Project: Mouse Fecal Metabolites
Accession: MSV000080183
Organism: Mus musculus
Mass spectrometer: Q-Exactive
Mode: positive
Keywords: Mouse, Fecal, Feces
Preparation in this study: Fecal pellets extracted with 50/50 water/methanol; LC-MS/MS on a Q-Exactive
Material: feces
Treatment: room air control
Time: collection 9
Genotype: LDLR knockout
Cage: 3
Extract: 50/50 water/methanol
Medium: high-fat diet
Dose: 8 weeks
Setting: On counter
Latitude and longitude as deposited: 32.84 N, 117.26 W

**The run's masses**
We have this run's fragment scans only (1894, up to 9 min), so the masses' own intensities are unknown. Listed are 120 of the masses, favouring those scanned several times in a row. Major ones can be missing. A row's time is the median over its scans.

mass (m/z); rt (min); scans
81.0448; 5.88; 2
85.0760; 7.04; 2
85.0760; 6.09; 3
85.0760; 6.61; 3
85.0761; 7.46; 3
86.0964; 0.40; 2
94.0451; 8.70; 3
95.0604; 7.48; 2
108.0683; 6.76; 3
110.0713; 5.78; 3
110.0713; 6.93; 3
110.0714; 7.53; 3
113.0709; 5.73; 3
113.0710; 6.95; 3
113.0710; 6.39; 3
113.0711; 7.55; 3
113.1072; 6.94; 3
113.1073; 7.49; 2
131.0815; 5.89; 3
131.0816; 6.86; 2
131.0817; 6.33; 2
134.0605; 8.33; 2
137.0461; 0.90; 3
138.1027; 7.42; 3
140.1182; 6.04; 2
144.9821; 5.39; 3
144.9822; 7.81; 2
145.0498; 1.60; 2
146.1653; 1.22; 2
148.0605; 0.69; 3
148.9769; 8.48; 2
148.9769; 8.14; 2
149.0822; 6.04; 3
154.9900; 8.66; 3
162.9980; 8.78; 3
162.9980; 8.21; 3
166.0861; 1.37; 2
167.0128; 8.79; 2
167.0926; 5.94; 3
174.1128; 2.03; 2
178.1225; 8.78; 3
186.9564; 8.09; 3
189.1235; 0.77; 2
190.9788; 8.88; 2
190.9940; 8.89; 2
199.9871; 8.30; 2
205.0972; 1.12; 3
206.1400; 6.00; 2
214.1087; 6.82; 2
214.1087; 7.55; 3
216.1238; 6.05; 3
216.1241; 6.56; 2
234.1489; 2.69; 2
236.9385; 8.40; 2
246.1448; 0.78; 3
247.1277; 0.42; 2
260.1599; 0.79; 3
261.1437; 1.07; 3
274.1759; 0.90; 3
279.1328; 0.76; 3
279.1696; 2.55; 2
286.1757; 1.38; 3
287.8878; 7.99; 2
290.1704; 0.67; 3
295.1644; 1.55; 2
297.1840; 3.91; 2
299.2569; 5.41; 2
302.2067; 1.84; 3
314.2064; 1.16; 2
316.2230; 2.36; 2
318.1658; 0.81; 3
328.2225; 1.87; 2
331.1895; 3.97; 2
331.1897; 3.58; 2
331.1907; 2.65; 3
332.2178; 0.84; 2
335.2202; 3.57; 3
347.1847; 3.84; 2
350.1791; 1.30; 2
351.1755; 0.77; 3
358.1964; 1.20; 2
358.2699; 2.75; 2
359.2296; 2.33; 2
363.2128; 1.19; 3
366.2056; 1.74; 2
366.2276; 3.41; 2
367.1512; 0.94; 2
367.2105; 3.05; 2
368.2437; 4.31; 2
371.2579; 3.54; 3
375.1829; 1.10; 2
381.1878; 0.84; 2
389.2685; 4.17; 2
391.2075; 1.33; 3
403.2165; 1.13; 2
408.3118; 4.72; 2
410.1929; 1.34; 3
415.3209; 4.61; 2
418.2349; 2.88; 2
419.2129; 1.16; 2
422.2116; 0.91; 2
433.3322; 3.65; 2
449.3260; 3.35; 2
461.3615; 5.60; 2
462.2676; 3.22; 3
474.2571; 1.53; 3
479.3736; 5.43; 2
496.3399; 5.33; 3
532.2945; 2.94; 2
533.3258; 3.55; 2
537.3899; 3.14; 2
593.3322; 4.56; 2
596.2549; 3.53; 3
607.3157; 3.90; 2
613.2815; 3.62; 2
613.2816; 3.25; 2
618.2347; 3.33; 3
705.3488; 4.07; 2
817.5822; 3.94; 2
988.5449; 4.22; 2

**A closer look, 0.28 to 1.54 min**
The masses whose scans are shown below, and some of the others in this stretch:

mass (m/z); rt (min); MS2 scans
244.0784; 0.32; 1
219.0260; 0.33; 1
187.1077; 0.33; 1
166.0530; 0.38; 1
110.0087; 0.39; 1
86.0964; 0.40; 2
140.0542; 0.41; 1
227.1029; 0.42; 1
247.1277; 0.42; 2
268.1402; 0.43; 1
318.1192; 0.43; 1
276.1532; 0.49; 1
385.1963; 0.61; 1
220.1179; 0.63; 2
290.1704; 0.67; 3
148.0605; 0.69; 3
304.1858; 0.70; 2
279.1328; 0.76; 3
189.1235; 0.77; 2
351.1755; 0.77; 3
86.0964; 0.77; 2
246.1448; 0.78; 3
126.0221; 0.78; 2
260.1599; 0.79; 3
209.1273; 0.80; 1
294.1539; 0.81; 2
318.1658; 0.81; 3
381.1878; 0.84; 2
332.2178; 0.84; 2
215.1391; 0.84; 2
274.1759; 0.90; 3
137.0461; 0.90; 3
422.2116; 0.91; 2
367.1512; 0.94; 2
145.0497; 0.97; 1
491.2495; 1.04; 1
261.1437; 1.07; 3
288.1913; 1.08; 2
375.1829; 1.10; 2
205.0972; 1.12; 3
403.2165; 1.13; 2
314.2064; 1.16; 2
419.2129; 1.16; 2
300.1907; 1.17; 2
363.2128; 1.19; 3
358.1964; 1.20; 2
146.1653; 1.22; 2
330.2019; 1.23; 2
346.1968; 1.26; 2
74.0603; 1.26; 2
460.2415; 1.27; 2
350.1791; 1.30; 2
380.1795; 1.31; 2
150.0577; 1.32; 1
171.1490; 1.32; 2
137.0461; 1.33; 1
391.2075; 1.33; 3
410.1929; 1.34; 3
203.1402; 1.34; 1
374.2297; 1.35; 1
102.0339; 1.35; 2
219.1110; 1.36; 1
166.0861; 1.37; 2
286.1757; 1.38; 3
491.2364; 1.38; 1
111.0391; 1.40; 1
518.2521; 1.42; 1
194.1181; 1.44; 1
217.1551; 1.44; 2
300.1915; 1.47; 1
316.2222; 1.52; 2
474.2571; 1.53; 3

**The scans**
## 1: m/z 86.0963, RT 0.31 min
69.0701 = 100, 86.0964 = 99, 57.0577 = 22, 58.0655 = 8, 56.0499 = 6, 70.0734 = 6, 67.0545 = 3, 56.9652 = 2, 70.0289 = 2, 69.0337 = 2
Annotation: C5H12N+; most likely C5H11N as [M+H]+. No structure assigned.
Fragment ions: 56.0499 = C3H6N+; 58.0655 = C3H8N+; 69.0701 = C5H9+; 86.0964 = C5H12N+ precursor

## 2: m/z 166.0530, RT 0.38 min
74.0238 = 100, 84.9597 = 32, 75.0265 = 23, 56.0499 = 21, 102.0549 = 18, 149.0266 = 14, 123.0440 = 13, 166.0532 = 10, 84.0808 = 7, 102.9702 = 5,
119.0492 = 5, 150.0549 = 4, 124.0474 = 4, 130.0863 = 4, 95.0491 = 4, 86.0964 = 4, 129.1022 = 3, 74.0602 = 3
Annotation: Likely Methionine sulfoxide, C[S+]([O-])CCC(N)C(=O)O (C5H11NO3S, [M+H]+).
Candidates for C5H11NO3S [M+H]+, with the chance of each: Methionine sulfoxide, C[S+]([O-])CCC(N)C(=O)O, p=0.81; other, p=0.19
Fragment ions: 56.0499 = C3H6N+; 74.0238 = C2H4NO2+; 84.0808 = C5H10N+; 102.0549 = C4H8NO2+ (piece *CCC(N)C(=O)O); 149.0266 = C5H9O3S+; 166.0532 = C5H12NO3S+ precursor

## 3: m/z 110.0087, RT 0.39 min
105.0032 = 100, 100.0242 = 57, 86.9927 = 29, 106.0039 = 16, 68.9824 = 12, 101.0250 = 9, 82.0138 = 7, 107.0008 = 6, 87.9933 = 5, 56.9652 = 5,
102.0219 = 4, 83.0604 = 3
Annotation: Probably not a sample metabolite as such: magnesium adduct ion, MgC3H4NO2+.

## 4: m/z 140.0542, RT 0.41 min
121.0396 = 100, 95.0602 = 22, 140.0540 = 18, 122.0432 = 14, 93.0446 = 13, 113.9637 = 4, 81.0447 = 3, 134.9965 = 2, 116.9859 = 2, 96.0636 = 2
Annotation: Tentatively Urocanic acid, O=C(O)C=Cc1cnc[nH]1 (C6H6N2O2, [M+H]+). What was isolated is the M+1 isotope of that ion.

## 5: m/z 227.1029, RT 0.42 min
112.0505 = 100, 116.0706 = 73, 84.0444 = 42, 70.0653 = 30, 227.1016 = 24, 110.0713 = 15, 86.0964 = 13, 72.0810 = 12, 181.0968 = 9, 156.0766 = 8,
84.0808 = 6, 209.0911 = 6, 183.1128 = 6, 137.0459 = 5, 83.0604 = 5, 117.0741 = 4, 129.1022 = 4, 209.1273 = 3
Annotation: C10H15N2O4+; most likely C10H14N2O4 as [M+H]+. No structure assigned.
Candidates for C10H14N2O4 [M+H]+, with the chance of each: PyroGlu-Pro, O=C1CCC(C(=O)N2CCCC2C(=O)O)N1, p=0.29; other, p=0.71
Fragment ions: 70.0653 = C4H8N+; 72.0810 = C4H10N+; 83.0604 = C4H7N2+; 84.0444 = C4H6NO+; 84.0808 = C5H10N+; 86.0964 = C5H12N+; 116.0706 = C5H10NO2+; 181.0968 = C9H13N2O2+; 183.1128 = C9H15N2O2+; 209.0911 = C10H13N2O3+; 227.1016 = C10H15N2O4+ precursor

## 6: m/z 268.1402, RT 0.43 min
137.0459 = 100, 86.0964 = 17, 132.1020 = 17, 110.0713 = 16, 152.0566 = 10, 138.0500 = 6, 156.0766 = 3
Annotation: Low-mass fragments fit 86.0964 C5H12N+. Often a marker: 86.0964 (leucine or isoleucine immonium); isomers are possible. No confident formula. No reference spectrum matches.

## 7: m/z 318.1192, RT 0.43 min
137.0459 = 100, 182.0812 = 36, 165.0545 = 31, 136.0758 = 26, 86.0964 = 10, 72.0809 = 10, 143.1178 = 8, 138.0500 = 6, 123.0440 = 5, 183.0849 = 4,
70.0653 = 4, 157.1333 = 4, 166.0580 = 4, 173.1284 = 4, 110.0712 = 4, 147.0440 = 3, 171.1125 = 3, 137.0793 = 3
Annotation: Low-mass fragments fit 86.0964 C5H12N+, 72.0809 C4H10N+. No confident formula. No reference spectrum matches.

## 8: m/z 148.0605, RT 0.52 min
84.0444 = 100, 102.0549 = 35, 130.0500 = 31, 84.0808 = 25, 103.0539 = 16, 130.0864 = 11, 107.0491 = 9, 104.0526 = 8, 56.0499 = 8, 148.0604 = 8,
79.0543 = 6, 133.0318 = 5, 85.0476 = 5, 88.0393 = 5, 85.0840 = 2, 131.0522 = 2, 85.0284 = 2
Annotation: Composition C5H10NO4+; not identified further.
Fragment ions: 56.0499 = C3H6N+; 84.0444 = C4H6NO+; 88.0393 = C3H6NO2+; 102.0549 = C4H8NO2+; 130.0500 = C5H8NO3+; 148.0604 = C5H10NO4+ precursor

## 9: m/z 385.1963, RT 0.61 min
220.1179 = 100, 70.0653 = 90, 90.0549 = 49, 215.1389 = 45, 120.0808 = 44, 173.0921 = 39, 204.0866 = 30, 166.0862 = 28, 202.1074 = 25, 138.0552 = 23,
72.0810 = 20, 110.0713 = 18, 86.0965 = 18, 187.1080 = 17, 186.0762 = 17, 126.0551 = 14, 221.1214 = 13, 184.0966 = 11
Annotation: Low-mass fragments fit 120.0808 C8H10N+, 90.0549 C3H8NO2+, 86.0965 C5H12N+, 72.0810 C4H10N+, 70.0653 C4H8N+. Often a marker: 120.0808 (phenylalanine immonium), 86.0965 (leucine or isoleucine immonium), 70.0653 (proline immonium); isomers are possible. Candidate ion formulas, none certain: C18H29N2O7+, score 0.19. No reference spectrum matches.

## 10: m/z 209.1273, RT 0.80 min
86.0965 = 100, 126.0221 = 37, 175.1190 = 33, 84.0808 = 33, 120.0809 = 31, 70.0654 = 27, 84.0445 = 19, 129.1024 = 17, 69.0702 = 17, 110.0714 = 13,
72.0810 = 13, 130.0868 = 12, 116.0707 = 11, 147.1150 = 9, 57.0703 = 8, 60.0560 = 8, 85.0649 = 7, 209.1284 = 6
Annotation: Composition C11H17N2O2+; not identified further.
Fragment ions: 57.0703 = C4H9+; 69.0702 = C5H9+; 70.0654 = C4H8N+; 72.0810 = C4H10N+; 84.0445 = C4H6NO+; 84.0808 = C5H10N+; 85.0649 = C5H9O+; 86.0965 = C5H12N+; 116.0707 = C5H10NO2+; 120.0809 = C8H10N+; 129.1024 = C6H13N2O+; 130.0868 = C6H12NO2+; 209.1284 = C11H17N2O2+ precursor

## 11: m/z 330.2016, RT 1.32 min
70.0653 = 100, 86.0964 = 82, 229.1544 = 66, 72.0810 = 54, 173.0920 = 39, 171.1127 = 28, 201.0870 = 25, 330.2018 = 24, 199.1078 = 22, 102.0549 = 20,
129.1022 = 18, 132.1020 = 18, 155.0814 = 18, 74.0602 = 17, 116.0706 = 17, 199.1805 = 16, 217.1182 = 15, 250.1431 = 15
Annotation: C15H28N3O5+; most likely C15H27N3O5 as [M+H]+. No structure assigned.
Fragment ions: 70.0653 = C4H8N+; 72.0810 = C4H10N+; 74.0602 = C3H8NO+; 86.0964 = C5H12N+; 102.0549 = C4H8NO2+; 116.0706 = C5H10NO2+; 129.1022 = C6H13N2O+; 132.1020 = C6H14NO2+; 155.0814 = C7H11N2O2+; 171.1127 = C8H15N2O2+; 173.0920 = C7H13N2O3+; 199.1078 = C9H15N2O3+; 199.1805 = C11H23N2O+; 201.0870 = C8H13N2O4+; 217.1182 = C9H17N2O4+; 229.1544 = C11H21N2O3+; 250.1431 = C14H20NO3+; 330.2018 = C15H28N3O5+ precursor

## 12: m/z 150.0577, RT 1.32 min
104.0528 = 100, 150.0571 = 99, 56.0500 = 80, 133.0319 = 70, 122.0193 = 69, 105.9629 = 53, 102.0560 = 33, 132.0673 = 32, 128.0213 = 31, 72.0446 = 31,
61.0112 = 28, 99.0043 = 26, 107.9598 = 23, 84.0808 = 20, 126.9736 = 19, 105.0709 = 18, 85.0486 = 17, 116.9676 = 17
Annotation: Likely Methionine, CSCCC(N)C(=O)O (C5H11NO2S, [M+H]+).

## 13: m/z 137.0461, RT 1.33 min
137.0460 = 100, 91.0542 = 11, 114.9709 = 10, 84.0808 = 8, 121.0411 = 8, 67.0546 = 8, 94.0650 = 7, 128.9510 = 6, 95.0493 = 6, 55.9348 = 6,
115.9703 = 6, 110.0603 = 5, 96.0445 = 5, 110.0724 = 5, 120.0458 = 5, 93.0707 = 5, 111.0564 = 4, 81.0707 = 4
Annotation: C5H5N4O+; most likely C5H4N4O as [M+H]+. No structure assigned.

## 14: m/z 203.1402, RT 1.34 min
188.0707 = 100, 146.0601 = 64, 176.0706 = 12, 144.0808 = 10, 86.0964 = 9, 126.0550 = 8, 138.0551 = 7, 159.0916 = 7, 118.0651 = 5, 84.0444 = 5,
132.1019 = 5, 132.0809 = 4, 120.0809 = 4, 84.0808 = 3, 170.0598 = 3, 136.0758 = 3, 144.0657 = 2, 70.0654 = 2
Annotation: C9H19N2O3+; most likely C9H18N2O3 as [M+H]+. No structure assigned. Much of the strong signal is not assigned to this ion.

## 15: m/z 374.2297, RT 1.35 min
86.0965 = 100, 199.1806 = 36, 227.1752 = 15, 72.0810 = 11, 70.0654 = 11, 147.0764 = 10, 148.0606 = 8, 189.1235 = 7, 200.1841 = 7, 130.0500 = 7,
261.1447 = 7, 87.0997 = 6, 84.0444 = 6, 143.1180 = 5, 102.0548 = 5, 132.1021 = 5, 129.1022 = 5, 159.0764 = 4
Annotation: [M+H]+ of C17H31N3O6; a weak lead is Ile-Ile-Glu, CCC(C)C(N)C(=O)NC(C(=O)NC(CCC(=O)O)C(=O)O)C(C)CC or something close to it.
Candidates for C17H31N3O6 [M+H]+, with the chance of each: Ile-Ile-Glu, CCC(C)C(N)C(=O)NC(C(=O)NC(CCC(=O)O)C(=O)O)C(C)CC, p=0.16; Leu-Leu-Glu, CC(C)CC(N)C(=O)NC(CC(C)C)C(=O)NC(CCC(=O)O)C(=O)O, p=0.10; Ile-Leu-Glu, CCC(C)C(N)C(=O)NC(CC(C)C)C(=O)NC(CCC(=O)O)C(=O)O, p=0.07; Leu-Ile-Glu, CCC(C)C(NC(=O)C(N)CC(C)C)C(=O)NC(CCC(=O)O)C(=O)O, p=0.05; other, p=0.62
Fragment ions: 70.0654 = C4H8N+; 72.0810 = C4H10N+; 84.0444 = C4H6NO+; 86.0965 = C5H12N+; 102.0548 = C4H8NO2+; 129.1022 = C6H13N2O+; 130.0500 = C5H8NO3+; 132.1021 = C6H14NO2+; 143.1180 = C7H15N2O+; 147.0764 = C5H11N2O3+; 148.0606 = C5H10NO4+; 159.0764 = C6H11N2O3+; 189.1235 = C8H17N2O3+; 199.1806 = C11H23N2O+; 227.1752 = C12H23N2O2+; 261.1447 = C11H21N2O5+

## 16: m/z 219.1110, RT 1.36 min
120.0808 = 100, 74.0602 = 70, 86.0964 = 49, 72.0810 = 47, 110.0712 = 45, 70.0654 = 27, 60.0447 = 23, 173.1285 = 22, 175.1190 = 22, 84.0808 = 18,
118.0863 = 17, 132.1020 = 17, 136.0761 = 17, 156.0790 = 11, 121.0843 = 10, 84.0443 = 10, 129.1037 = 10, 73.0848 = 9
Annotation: Low-mass fragments fit 120.0808 C8H10N+, 118.0863 C5H12NO2+, 86.0964 C5H12N+, 84.0808 C5H10N+, 84.0443 C4H6NO+, 74.0602 C3H8NO+, 72.0810 C4H10N+, 70.0654 C4H8N+, 60.0447 C2H6NO+. Often a marker: 120.0808 (phenylalanine immonium), 86.0964 (leucine or isoleucine immonium), 84.0808 (lysine or pipecolate immonium); isomers are possible. No confident formula. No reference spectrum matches.

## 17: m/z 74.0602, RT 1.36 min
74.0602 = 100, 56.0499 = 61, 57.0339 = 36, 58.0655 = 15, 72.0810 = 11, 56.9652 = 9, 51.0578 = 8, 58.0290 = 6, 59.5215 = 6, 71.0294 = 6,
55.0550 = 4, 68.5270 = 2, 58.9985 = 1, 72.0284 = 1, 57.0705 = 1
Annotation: Composition C3H8NO+; not identified further. May be an in-source fragment.
Fragment ions: 56.0499 = C3H6N+; 57.0339 = C3H5O+; 58.0290 = C2H4NO+; 74.0602 = C3H8NO+ precursor

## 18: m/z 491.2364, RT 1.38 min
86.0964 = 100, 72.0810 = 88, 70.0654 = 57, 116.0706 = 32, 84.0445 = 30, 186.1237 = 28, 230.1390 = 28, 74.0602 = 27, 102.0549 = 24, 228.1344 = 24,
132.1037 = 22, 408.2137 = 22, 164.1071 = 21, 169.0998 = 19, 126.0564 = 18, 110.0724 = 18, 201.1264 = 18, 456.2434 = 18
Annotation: Low-mass fragments fit 116.0706 C5H10NO2+, 102.0549 C4H8NO2+, 86.0964 C5H12N+, 84.0445 C4H6NO+, 74.0602 C3H8NO+, 72.0810 C4H10N+, 70.0654 C4H8N+. Often a marker: 86.0964 (leucine or isoleucine immonium), 84.0445 (glutamate or glutamine fragment), 70.0654 (proline immonium); isomers are possible. No confident formula. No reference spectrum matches.

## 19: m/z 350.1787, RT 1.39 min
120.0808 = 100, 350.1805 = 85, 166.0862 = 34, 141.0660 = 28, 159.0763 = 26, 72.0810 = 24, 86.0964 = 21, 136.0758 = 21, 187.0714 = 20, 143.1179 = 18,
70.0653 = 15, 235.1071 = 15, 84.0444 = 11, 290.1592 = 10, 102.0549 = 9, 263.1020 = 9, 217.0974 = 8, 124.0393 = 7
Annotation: Best ion formula, uncertain: C15H28NO8+. A better scan would help confirm this.
Fragment ions: 70.0653 = C4H8N+; 72.0810 = C4H10N+; 84.0444 = C4H6NO+; 86.0964 = C5H12N+; 102.0549 = C4H8NO2+; 120.0808 = C8H10N+; 124.0393 = C6H6NO2+; 136.0758 = C8H10NO+; 166.0862 = C9H12NO2+; 290.1592 = C13H24NO6+; 350.1805 = C15H28NO8+ precursor

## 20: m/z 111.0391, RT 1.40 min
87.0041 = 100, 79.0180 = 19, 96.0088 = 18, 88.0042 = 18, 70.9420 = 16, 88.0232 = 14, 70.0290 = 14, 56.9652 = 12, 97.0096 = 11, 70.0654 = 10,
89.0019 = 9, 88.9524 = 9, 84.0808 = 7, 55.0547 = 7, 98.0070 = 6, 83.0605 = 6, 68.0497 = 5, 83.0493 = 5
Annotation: No confident formula. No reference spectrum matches.

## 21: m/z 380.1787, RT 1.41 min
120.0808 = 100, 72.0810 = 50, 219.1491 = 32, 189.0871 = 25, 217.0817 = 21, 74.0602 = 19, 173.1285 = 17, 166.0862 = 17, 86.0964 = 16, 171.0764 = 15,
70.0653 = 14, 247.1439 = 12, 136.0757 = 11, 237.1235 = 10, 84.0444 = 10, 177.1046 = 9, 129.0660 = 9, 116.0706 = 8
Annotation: [M+H]+ of C18H25N3O6; probably Val-Phe-Asp, CC(C)C(N)C(=O)NC(Cc1ccccc1)C(=O)NC(CC(=O)O)C(=O)O or a near isomer.
Fragment ions: 70.0653 = C4H8N+; 72.0810 = C4H10N+; 74.0602 = C3H8NO+; 84.0444 = C4H6NO+; 86.0964 = C5H12N+; 116.0706 = C5H10NO2+; 120.0808 = C8H10N+; 129.0660 = C5H9N2O2+; 136.0757 = C8H10NO+; 166.0862 = C9H12NO2+; 171.0764 = C7H11N2O3+; 173.1285 = C8H17N2O2+; 189.0871 = C7H13N2O4+; 217.0817 = C8H13N2O5+; 219.1491 = C13H19N2O+; 237.1235 = C12H17N2O3+; 247.1439 = C14H19N2O2+

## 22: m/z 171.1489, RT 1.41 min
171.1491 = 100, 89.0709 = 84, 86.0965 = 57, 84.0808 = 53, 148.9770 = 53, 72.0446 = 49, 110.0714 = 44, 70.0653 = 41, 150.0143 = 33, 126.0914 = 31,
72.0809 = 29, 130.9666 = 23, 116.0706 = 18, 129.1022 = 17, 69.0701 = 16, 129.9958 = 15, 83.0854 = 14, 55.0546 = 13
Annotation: C9H19N2O+; most likely C9H18N2O as [M+H]+. No structure assigned.
Fragment ions: 55.0546 = C4H7+; 69.0701 = C5H9+; 70.0653 = C4H8N+; 72.0446 = C3H6NO+; 72.0809 = C4H10N+; 83.0854 = C6H11+; 84.0808 = C5H10N+; 86.0965 = C5H12N+; 89.0709 = C3H9N2O+; 126.0914 = C7H12NO+; 129.1022 = C6H13N2O+; 171.1491 = C9H19N2O+ precursor

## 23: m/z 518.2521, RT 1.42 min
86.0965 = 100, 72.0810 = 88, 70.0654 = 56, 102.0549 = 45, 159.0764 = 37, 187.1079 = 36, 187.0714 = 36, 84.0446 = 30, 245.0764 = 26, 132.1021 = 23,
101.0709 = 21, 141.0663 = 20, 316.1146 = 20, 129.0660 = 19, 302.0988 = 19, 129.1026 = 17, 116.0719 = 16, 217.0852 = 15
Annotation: Low-mass fragments fit 102.0549 C4H8NO2+, 101.0709 C4H9N2O+, 86.0965 C5H12N+, 84.0446 C4H6NO+, 72.0810 C4H10N+, 70.0654 C4H8N+. Often a marker: 86.0965 (leucine or isoleucine immonium), 84.0446 (glutamate or glutamine fragment), 70.0654 (proline immonium); isomers are possible. No confident formula. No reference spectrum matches.

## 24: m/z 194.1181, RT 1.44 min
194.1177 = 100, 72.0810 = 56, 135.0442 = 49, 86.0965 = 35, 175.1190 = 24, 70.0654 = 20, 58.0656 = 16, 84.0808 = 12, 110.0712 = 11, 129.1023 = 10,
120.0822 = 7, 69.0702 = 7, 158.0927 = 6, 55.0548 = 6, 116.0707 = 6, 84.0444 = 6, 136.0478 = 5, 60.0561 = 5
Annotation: Composition C11H16NO2+; not identified further. A better scan would help confirm this.
Candidates for C11H17NO3 [M+H-H2O]+, with the chance of each: isoproterenol, CC(C)NCC(O)c1ccc(O)c(O)c1, p=0.16; other, p=0.84
Fragment ions: 55.0548 = C4H7+; 58.0656 = C3H8N+; 69.0702 = C5H9+; 70.0654 = C4H8N+; 72.0810 = C4H10N+; 84.0444 = C4H6NO+; 84.0808 = C5H10N+; 86.0965 = C5H12N+; 116.0707 = C5H10NO2+; 135.0442 = C8H7O2+; 194.1177 = C11H16NO2+ precursor

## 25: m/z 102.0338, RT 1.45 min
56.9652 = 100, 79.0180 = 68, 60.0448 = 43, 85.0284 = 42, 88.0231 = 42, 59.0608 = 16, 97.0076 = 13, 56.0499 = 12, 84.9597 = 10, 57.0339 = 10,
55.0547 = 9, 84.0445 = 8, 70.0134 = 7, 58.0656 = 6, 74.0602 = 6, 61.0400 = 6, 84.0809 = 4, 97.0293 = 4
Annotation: No confident formula. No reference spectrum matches.

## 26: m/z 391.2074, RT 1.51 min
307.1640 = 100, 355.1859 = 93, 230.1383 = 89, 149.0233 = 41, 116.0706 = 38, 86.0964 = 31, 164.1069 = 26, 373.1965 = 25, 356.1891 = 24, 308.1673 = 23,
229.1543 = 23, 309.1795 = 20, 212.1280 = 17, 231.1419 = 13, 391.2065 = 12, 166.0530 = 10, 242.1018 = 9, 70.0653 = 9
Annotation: C17H31N2O8+; most likely C17H30N2O8 as [M+H]+. No structure assigned. Likely class: Carboxylic acids and derivatives. A better scan would help confirm this.
Candidates for C17H30N2O8 [M+H]+, with the chance of each: CC(C)CC(NCC(=O)C(O)C(O)C(O)CO)C(=O)N1CCCC1C(=O)O (in silico), p=0.13; other, p=0.87
Fragment ions: 70.0653 = C4H8N+; 86.0964 = C5H12N+; 116.0706 = C5H10NO2+; 149.0233 = C8H5O3+; 164.1069 = C10H14NO+; 166.0530 = C11H6N2+•; 212.1280 = C11H18NO3+; 229.1543 = C11H21N2O3+; 230.1383 = C11H20NO4+; 242.1018 = C11H16NO5+; 307.1640 = C16H23N2O4+; 309.1795 = C16H25N2O4+; 355.1859 = C17H27N2O6+; 373.1965 = C17H29N2O7+; 391.2065 = C17H31N2O8+ precursor

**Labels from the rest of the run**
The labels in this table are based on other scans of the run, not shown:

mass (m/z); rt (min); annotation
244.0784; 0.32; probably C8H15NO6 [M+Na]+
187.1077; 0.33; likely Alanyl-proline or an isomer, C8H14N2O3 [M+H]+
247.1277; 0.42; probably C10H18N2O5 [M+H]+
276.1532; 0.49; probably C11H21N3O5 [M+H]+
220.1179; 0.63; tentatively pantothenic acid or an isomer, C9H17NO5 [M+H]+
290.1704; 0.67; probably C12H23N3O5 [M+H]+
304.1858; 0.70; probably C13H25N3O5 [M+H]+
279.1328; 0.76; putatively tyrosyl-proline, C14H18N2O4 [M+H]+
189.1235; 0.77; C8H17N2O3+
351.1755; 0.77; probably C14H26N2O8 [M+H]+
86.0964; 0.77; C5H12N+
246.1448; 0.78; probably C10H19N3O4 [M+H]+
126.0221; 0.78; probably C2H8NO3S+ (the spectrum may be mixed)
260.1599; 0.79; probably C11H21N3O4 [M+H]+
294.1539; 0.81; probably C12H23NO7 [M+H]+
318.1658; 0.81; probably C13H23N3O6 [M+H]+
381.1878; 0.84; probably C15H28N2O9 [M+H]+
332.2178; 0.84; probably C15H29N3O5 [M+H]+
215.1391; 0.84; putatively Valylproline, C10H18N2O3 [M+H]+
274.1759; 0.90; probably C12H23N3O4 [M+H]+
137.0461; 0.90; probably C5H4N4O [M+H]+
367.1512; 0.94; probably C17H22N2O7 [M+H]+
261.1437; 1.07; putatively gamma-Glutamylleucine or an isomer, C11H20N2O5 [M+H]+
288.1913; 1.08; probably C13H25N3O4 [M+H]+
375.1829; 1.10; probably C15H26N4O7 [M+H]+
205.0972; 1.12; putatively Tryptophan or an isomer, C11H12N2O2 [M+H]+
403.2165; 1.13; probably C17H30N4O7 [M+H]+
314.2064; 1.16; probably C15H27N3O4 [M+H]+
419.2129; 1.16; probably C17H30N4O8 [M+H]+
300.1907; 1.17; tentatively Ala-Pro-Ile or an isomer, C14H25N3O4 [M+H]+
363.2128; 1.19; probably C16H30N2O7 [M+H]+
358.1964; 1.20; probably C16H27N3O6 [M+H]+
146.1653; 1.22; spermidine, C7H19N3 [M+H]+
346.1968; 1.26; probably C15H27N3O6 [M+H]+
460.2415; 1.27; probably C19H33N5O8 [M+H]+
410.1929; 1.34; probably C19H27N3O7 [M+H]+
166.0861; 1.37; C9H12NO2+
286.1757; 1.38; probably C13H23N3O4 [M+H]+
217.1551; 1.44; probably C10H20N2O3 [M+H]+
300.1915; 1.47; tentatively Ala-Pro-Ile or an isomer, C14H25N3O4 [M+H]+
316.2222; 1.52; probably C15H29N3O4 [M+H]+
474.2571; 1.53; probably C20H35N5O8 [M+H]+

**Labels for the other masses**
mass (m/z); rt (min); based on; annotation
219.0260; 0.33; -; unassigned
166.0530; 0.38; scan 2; likely Methionine sulfoxide, C5H11NO3S [M+H]+
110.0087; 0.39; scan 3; probably a magnesium adduct ion
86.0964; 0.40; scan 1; probably C5H11N [M+H]+
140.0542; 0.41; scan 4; perhaps an isotope peak of C6H7N2O2+
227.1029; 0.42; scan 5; probably C10H14N2O4 [M+H]+
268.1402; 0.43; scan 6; unassigned
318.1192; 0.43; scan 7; unassigned
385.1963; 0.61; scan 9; unassigned
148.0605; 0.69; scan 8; C5H10NO4+
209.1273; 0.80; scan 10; C11H17N2O2+
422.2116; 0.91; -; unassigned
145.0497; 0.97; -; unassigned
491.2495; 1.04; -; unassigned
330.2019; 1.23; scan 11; probably C15H27N3O5 [M+H]+
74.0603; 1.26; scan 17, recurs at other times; C3H8NO+ (perhaps background, or a peak's tail)
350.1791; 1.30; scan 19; tentatively C15H28NO8+
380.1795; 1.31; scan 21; likely Val-Phe-Asp or an isomer, C18H25N3O6 [M+H]+
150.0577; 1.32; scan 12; likely Methionine, C5H11NO2S [M+H]+
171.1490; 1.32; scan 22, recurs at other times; probably C9H18N2O [M+H]+ (perhaps background, or a peak's tail)
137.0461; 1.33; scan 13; probably C5H4N4O [M+H]+
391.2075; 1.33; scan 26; probably C17H30N2O8 [M+H]+
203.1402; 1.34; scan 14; probably C9H18N2O3 [M+H]+ (the spectrum may be mixed)
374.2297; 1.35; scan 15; tentatively Ile-Ile-Glu or an isomer, C17H31N3O6 [M+H]+
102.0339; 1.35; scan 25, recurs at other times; unassigned (perhaps background, or a peak's tail)
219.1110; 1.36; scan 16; unassigned
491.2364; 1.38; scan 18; unassigned
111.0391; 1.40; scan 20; unassigned
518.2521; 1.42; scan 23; unassigned
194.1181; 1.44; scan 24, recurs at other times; probably C11H16NO2+ (perhaps background, or a peak's tail)